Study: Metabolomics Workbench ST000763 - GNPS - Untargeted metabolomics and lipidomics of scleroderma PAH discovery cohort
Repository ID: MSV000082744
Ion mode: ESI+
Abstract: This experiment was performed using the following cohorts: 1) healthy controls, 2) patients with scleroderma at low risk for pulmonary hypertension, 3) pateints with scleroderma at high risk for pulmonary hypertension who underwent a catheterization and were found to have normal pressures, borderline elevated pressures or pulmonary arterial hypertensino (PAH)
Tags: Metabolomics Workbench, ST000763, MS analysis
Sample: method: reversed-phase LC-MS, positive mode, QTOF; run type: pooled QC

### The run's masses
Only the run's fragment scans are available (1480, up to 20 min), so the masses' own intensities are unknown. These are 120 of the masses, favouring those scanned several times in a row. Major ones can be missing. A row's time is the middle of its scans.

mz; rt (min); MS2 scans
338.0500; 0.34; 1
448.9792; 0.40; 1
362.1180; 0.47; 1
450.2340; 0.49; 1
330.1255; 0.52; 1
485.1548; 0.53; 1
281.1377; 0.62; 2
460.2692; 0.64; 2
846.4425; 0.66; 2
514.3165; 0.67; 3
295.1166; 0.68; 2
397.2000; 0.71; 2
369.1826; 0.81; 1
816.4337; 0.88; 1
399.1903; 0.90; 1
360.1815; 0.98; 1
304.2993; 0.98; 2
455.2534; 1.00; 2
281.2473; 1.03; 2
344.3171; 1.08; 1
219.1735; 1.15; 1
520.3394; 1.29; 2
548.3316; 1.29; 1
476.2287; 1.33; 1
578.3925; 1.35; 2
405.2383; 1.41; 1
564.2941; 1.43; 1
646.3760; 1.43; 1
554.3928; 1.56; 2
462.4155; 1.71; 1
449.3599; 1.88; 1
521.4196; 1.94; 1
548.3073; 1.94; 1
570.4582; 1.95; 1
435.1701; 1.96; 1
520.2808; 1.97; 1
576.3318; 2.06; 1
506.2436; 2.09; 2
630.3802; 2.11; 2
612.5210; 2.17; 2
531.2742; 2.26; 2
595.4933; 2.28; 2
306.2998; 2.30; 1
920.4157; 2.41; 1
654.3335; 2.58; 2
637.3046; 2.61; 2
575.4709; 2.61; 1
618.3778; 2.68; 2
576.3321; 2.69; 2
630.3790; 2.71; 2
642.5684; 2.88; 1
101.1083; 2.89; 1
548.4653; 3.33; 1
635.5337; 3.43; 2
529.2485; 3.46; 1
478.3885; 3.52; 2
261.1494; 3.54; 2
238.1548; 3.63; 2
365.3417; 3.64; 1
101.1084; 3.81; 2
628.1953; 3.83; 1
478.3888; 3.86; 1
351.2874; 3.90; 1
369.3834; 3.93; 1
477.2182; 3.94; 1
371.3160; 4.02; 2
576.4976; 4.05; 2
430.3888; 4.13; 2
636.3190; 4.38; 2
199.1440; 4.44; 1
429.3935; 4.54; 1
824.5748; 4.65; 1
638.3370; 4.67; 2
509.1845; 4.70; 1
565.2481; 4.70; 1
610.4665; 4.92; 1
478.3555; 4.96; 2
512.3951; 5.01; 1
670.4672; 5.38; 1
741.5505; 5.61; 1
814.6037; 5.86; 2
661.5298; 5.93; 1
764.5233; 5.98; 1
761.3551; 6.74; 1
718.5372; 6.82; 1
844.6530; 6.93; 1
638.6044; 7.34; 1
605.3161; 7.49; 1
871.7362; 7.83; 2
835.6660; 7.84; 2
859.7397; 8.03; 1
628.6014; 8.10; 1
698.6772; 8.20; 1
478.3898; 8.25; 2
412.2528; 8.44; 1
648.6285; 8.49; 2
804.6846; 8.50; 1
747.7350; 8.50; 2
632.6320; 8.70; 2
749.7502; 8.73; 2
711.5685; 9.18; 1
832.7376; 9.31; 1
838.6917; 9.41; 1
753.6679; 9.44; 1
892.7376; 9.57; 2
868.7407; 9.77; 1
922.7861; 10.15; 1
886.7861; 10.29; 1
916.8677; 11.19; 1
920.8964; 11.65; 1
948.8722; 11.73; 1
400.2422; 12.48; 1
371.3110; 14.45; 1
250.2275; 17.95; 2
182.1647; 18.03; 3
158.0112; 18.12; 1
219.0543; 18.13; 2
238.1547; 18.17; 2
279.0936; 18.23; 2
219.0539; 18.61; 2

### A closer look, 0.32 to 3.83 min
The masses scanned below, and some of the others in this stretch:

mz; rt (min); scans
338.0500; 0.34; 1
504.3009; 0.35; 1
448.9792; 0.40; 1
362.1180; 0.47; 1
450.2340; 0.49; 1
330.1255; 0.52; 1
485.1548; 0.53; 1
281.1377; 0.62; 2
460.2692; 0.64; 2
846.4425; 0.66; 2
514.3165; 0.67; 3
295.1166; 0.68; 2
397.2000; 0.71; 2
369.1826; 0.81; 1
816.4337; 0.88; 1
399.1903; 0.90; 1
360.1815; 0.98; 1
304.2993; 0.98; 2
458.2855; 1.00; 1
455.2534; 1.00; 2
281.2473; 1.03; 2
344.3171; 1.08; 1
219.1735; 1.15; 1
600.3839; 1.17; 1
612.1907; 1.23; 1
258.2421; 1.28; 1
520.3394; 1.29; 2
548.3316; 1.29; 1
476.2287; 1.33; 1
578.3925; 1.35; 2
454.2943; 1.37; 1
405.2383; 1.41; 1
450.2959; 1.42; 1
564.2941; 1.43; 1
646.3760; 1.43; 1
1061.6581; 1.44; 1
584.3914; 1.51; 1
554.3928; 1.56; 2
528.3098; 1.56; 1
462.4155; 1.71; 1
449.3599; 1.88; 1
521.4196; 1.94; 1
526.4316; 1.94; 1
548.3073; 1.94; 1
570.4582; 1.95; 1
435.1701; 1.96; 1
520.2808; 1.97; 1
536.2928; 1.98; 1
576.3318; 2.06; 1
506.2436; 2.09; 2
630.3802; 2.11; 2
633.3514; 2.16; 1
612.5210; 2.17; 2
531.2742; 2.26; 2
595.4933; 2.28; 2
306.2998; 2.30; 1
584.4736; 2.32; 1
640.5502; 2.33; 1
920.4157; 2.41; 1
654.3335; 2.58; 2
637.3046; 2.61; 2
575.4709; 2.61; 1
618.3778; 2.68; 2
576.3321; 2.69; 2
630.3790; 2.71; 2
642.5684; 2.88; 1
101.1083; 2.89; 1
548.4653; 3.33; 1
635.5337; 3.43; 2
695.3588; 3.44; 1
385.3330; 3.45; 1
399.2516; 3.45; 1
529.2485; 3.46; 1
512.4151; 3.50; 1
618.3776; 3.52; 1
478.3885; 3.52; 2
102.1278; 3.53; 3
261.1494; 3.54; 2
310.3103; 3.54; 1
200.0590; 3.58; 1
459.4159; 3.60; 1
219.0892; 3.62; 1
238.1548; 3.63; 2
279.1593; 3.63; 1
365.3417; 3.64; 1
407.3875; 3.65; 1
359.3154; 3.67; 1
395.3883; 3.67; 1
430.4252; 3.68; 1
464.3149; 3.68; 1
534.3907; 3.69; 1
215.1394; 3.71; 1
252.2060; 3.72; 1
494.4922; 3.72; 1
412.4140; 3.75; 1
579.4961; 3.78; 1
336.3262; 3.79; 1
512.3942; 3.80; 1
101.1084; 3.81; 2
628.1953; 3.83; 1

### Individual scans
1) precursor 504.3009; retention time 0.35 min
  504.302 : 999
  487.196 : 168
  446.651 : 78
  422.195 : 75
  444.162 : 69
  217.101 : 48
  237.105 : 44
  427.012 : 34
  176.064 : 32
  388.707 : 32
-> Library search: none. No formula scored well.

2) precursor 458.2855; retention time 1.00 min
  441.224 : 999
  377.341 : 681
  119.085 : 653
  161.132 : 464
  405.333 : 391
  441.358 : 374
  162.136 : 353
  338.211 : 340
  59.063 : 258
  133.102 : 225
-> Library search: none. No formula scored well. Fragments with one fitting formula: 133.102 C10H13+, 119.085 C9H11+.

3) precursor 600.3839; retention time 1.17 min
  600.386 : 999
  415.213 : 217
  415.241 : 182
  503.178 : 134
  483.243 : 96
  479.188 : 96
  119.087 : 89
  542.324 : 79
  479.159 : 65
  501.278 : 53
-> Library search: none. No formula scored well. Fragments with one fitting formula: 119.087 C9H11+.

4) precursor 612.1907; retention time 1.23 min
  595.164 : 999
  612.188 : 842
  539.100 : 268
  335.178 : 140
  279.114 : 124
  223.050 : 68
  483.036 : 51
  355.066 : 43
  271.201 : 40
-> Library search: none. Formula candidates: C28H37BrF2N3O5+, score 0.14; C29H36ClN3NaO6S+, score 0.11. Neutral losses: NH3 to 595.164.

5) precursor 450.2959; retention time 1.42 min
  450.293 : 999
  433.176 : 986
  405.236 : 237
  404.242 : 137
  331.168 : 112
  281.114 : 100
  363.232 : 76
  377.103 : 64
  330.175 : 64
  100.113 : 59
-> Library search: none. No formula scored well. Neutral losses: C2H7N to 405.236. Fragments with one fitting formula: 100.113 C6H14N+.

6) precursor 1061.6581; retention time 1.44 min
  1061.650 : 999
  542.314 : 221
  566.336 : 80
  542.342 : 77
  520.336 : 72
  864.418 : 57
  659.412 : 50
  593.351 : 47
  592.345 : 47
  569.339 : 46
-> Composition C52H100N2NaO14P2+; not identified further. Another ion of the same compound would help confirm this.

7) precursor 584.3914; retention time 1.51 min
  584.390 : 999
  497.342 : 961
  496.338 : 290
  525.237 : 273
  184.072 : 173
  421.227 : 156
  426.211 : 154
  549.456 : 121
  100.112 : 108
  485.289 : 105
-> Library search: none. No formula scored well. Fragments with one fitting formula: 100.112 C6H14N+.

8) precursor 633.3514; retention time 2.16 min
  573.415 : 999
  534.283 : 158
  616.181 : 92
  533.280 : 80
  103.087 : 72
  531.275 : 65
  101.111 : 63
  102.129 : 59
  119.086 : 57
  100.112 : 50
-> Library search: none. No formula scored well. Fragments with one fitting formula: 119.086 C9H11+, 103.087 C4H11N2O+, 102.129 C6H16N+.

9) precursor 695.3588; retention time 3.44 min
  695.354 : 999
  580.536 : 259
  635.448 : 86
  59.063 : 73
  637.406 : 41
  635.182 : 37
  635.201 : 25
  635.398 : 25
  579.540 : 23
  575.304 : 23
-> Ion formula probably C35H57N2O8P2+. Another ion of the same compound would help confirm this.

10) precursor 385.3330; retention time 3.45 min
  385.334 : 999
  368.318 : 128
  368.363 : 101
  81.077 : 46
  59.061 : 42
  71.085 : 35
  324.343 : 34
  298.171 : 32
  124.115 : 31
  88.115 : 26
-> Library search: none. No formula scored well. Fragments with one fitting formula: 71.085 C5H11+, 59.061 C2H7N2+.

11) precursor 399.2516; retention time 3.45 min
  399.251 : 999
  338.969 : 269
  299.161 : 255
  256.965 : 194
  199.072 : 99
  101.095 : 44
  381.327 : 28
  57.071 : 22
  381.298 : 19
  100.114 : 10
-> Ion formula probably C18H40O7P+.

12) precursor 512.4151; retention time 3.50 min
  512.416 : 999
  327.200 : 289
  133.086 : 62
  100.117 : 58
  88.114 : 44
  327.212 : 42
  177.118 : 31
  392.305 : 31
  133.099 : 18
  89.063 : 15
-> Tentatively Dodecylheptaglycol, CCCCCCCCCCCCOCCOCCOCCOCCOCCOCCOCCO or a related isomer (C26H54O8, [M+NH4]+). Estimated probability 0.63.
Peaks: 133.086 = C6H13O3+ | 327.200 = C14H31O8+ | 512.416 = C26H58NO8+ (precursor)

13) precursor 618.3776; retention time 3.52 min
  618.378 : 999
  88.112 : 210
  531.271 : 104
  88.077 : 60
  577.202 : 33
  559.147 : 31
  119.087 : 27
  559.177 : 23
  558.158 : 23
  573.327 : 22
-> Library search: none. Formula candidates: C38H52NO6+, score 0.11. Fragments with one fitting formula: 119.087 C9H11+, 88.112 C5H14N+.

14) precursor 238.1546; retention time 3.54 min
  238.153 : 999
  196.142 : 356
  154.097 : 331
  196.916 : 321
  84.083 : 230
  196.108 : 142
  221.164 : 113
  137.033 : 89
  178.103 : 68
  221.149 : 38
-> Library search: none. No formula scored well. Neutral losses: C3H6 to 196.108. Fragments with one fitting formula: 154.097 C7H12N3O+.

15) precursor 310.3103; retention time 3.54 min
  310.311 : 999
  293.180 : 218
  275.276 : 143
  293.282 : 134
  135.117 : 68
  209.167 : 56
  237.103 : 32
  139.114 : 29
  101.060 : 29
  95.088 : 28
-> Ion formula probably C20H40NO+. This scan alone may not settle the call.

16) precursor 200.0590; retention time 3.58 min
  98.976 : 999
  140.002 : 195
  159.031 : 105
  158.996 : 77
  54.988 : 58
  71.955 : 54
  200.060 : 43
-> Probably not a sample metabolite as such: calcium adduct ion, CaC7H14NO3+. Estimated probability 0.58.

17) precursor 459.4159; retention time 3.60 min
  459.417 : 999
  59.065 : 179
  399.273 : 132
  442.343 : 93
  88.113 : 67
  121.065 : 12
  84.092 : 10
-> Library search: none. No formula scored well. Fragments with one fitting formula: 121.065 C8H9O+, 88.113 C5H14N+.

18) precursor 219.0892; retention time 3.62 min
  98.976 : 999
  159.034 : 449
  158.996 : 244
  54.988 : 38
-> Likely metal adduct ion. Estimated probability 0.71.

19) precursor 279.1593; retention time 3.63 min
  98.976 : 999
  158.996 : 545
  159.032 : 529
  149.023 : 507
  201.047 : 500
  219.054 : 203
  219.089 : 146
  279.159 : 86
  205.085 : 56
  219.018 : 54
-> Ion formula probably C16H23O4+. May be an in-source fragment. Much of the strong signal is not assigned to this ion.

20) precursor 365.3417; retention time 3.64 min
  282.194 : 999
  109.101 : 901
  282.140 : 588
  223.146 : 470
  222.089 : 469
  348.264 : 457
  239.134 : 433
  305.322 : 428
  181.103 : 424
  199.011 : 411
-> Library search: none. No formula scored well. Neutral losses: C2H4O2 to 305.322. Fragments with one fitting formula: 109.101 C8H13+.

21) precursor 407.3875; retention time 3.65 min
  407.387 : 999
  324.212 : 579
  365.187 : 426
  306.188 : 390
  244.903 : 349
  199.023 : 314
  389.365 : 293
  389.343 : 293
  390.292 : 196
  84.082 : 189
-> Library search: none. No formula scored well.

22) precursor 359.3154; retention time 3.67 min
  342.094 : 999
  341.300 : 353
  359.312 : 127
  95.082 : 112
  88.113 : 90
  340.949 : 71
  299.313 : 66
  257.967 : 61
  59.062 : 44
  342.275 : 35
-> Ion formula probably C21H43O4+. This scan alone may not settle the call.

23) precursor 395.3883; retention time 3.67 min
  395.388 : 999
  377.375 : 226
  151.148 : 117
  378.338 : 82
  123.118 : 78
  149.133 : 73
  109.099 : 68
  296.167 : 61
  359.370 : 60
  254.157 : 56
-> Ion formula probably C26H51O2+.

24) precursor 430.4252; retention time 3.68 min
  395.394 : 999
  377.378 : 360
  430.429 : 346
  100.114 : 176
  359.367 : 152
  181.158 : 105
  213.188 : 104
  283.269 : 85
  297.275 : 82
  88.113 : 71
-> Composition C26H56NO3+; not identified further. This scan alone may not settle the call.

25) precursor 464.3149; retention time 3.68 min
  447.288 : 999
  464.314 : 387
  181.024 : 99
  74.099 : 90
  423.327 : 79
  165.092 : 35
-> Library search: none. Formula candidates: C25H42N3O5+, score 0.27; C22H46N3O5S+, score 0.08. Neutral losses: NH3 to 447.288.

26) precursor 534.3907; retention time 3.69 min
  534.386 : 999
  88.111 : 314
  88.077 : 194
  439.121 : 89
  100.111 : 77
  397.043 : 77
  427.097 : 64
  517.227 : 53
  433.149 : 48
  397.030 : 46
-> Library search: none. No formula scored well. Fragments with one fitting formula: 100.111 C6H14N+, 88.111 C5H14N+.

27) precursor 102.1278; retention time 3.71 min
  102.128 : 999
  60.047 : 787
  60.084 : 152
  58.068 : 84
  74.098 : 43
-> Ion formula probably C6H16N+.

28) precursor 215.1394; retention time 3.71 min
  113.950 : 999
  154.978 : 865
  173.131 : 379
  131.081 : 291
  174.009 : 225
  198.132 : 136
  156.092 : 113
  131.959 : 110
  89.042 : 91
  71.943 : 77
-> Ion formula probably C10H19N2O3+. Another ion of the same compound would help confirm this. Much of the strong signal is not assigned to this ion.

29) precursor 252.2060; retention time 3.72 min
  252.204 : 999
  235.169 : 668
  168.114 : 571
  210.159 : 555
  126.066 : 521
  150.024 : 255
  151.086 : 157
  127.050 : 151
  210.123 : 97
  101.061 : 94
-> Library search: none. Formula candidates: C14H26N3O+, score 0.15. Neutral losses: C3H6 to 210.159.

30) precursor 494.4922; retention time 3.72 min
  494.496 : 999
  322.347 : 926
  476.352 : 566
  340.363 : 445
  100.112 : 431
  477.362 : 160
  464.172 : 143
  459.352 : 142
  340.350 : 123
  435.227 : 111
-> Ion formula probably C32H64NO2+. This scan alone may not settle the call.

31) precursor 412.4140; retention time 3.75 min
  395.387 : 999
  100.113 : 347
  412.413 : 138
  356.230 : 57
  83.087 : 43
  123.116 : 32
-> Ion C26H54NO2+, likely [M+NH4]+ of C26H50O2; structure open. This scan alone may not settle the call. Estimated probability 0.75.
Peaks: 395.387 = C26H51O2+ loss of NH3 | 412.413 = C26H54NO2+ (precursor)

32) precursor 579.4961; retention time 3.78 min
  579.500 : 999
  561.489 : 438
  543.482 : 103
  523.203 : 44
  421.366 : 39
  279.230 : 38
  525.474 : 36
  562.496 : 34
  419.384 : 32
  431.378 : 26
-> Ion formula probably C36H67O5+. This scan alone may not settle the call. Estimated probability 0.64.
Peaks: 421.366 = C27H49O3+ | 561.489 = C36H65O4+ loss of H2O | 579.500 = C36H67O5+ (precursor)

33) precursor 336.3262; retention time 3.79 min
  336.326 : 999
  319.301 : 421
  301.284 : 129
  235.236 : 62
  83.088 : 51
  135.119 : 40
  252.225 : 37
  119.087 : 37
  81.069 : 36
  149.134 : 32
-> Ion formula probably C22H42NO+. Estimated probability 0.86.
Peaks: 81.069 = C6H9+ | 119.087 = C9H11+ | 319.301 = C22H39O+ loss of NH3 | 336.326 = C22H42NO+ (precursor)

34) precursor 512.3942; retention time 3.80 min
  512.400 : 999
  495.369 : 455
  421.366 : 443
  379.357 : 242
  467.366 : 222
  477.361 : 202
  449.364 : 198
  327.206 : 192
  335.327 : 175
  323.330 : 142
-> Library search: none. No formula scored well. Neutral losses: NH3 to 495.369.

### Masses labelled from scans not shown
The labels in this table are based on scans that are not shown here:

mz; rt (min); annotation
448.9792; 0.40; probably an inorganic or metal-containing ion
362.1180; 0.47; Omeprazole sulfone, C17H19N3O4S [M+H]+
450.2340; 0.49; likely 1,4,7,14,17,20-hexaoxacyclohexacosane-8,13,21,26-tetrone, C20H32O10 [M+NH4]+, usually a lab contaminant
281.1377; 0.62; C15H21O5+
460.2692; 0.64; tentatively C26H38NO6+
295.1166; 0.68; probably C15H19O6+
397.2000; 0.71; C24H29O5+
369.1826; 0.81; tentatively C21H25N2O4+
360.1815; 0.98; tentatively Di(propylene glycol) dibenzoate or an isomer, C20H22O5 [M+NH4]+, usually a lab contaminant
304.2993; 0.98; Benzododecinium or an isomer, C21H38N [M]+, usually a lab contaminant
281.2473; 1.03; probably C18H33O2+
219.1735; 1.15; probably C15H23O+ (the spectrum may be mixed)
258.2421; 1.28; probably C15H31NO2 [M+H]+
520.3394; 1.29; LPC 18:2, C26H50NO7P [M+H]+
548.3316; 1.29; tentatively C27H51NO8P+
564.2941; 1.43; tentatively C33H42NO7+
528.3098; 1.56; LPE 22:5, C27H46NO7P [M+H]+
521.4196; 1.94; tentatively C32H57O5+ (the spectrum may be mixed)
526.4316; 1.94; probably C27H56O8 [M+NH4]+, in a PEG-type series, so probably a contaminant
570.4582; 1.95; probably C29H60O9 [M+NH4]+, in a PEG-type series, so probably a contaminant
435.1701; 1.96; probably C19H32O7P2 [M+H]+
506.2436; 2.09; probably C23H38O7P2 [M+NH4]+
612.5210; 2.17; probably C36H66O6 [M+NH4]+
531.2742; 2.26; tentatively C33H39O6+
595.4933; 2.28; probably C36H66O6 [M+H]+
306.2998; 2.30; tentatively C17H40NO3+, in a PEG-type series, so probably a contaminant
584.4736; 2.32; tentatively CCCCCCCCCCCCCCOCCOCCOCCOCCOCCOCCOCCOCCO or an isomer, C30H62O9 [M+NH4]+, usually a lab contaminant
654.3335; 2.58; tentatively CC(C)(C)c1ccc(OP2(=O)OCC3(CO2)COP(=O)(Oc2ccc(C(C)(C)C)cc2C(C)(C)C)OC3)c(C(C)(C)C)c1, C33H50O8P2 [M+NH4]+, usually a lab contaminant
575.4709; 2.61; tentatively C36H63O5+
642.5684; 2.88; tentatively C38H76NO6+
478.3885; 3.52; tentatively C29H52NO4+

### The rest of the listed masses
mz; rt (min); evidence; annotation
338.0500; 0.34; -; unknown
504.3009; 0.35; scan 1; unknown
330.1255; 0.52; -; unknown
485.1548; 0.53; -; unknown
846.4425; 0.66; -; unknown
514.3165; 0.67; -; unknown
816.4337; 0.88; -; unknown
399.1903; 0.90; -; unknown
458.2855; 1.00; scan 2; unknown
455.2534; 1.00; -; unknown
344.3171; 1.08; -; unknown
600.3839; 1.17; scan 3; unknown
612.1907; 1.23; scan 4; unknown
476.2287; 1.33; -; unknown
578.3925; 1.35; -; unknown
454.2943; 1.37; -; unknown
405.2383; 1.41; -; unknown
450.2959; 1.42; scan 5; unknown
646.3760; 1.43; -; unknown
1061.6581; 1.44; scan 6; probably C52H100N2NaO14P2+
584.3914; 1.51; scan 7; unknown
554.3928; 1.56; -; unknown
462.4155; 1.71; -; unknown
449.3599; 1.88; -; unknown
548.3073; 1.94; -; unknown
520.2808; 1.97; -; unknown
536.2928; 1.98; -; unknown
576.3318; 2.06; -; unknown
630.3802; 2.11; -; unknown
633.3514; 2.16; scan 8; unknown
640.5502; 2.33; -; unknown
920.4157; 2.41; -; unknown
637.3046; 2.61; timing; probably [M+H]+ of the molecule that gives 654.3335 (C33H50O8P2), usually a lab contaminant
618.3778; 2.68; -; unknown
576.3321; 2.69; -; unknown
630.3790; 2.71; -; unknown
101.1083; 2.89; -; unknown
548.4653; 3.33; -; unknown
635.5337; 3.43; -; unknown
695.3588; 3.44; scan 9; tentatively C35H57N2O8P2+
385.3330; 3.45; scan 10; unknown
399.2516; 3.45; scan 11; tentatively C18H40O7P+
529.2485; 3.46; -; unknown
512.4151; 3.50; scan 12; tentatively Dodecylheptaglycol or an isomer, C26H54O8 [M+NH4]+, usually a lab contaminant
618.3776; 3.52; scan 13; unknown
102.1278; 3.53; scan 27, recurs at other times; tentatively C6H16N+ (perhaps background, or a peak's tail)
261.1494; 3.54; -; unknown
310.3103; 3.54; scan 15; tentatively C20H40NO+
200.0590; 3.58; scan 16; probably a calcium adduct ion
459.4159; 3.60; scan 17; unknown
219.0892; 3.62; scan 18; probably a metal adduct ion
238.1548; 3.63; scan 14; unknown
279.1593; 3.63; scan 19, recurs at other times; tentatively C16H23O4+ (the spectrum may be mixed) (perhaps background, or a peak's tail)
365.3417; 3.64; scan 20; unknown
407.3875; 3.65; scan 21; unknown
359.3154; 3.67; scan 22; tentatively C21H43O4+
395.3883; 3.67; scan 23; tentatively C26H51O2+
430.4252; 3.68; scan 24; probably C26H56NO3+
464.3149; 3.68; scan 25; unknown
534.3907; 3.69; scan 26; unknown
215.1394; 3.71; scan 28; tentatively C10H19N2O3+ (the spectrum may be mixed)
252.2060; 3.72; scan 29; unknown
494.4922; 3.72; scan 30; tentatively C32H64NO2+
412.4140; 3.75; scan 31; probably C26H50O2 [M+NH4]+
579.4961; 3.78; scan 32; tentatively C36H67O5+
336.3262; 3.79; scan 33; tentatively C22H42NO+
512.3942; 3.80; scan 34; unknown
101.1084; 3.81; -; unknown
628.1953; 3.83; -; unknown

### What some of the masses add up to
- At 2.58 min, 2 masses probably come from one molecule, tentatively CC(C)(C)c1ccc(OP2(=O)OCC3(CO2)COP(=O)(Oc2ccc(C(C)(C)C)cc2C(C)(C)C)OC3)c(C(C)(C)C)c1 (C33H50O8P2), usually a lab contaminant: 654.3335 [M+NH4]+ and 637.3046 [M+H]+.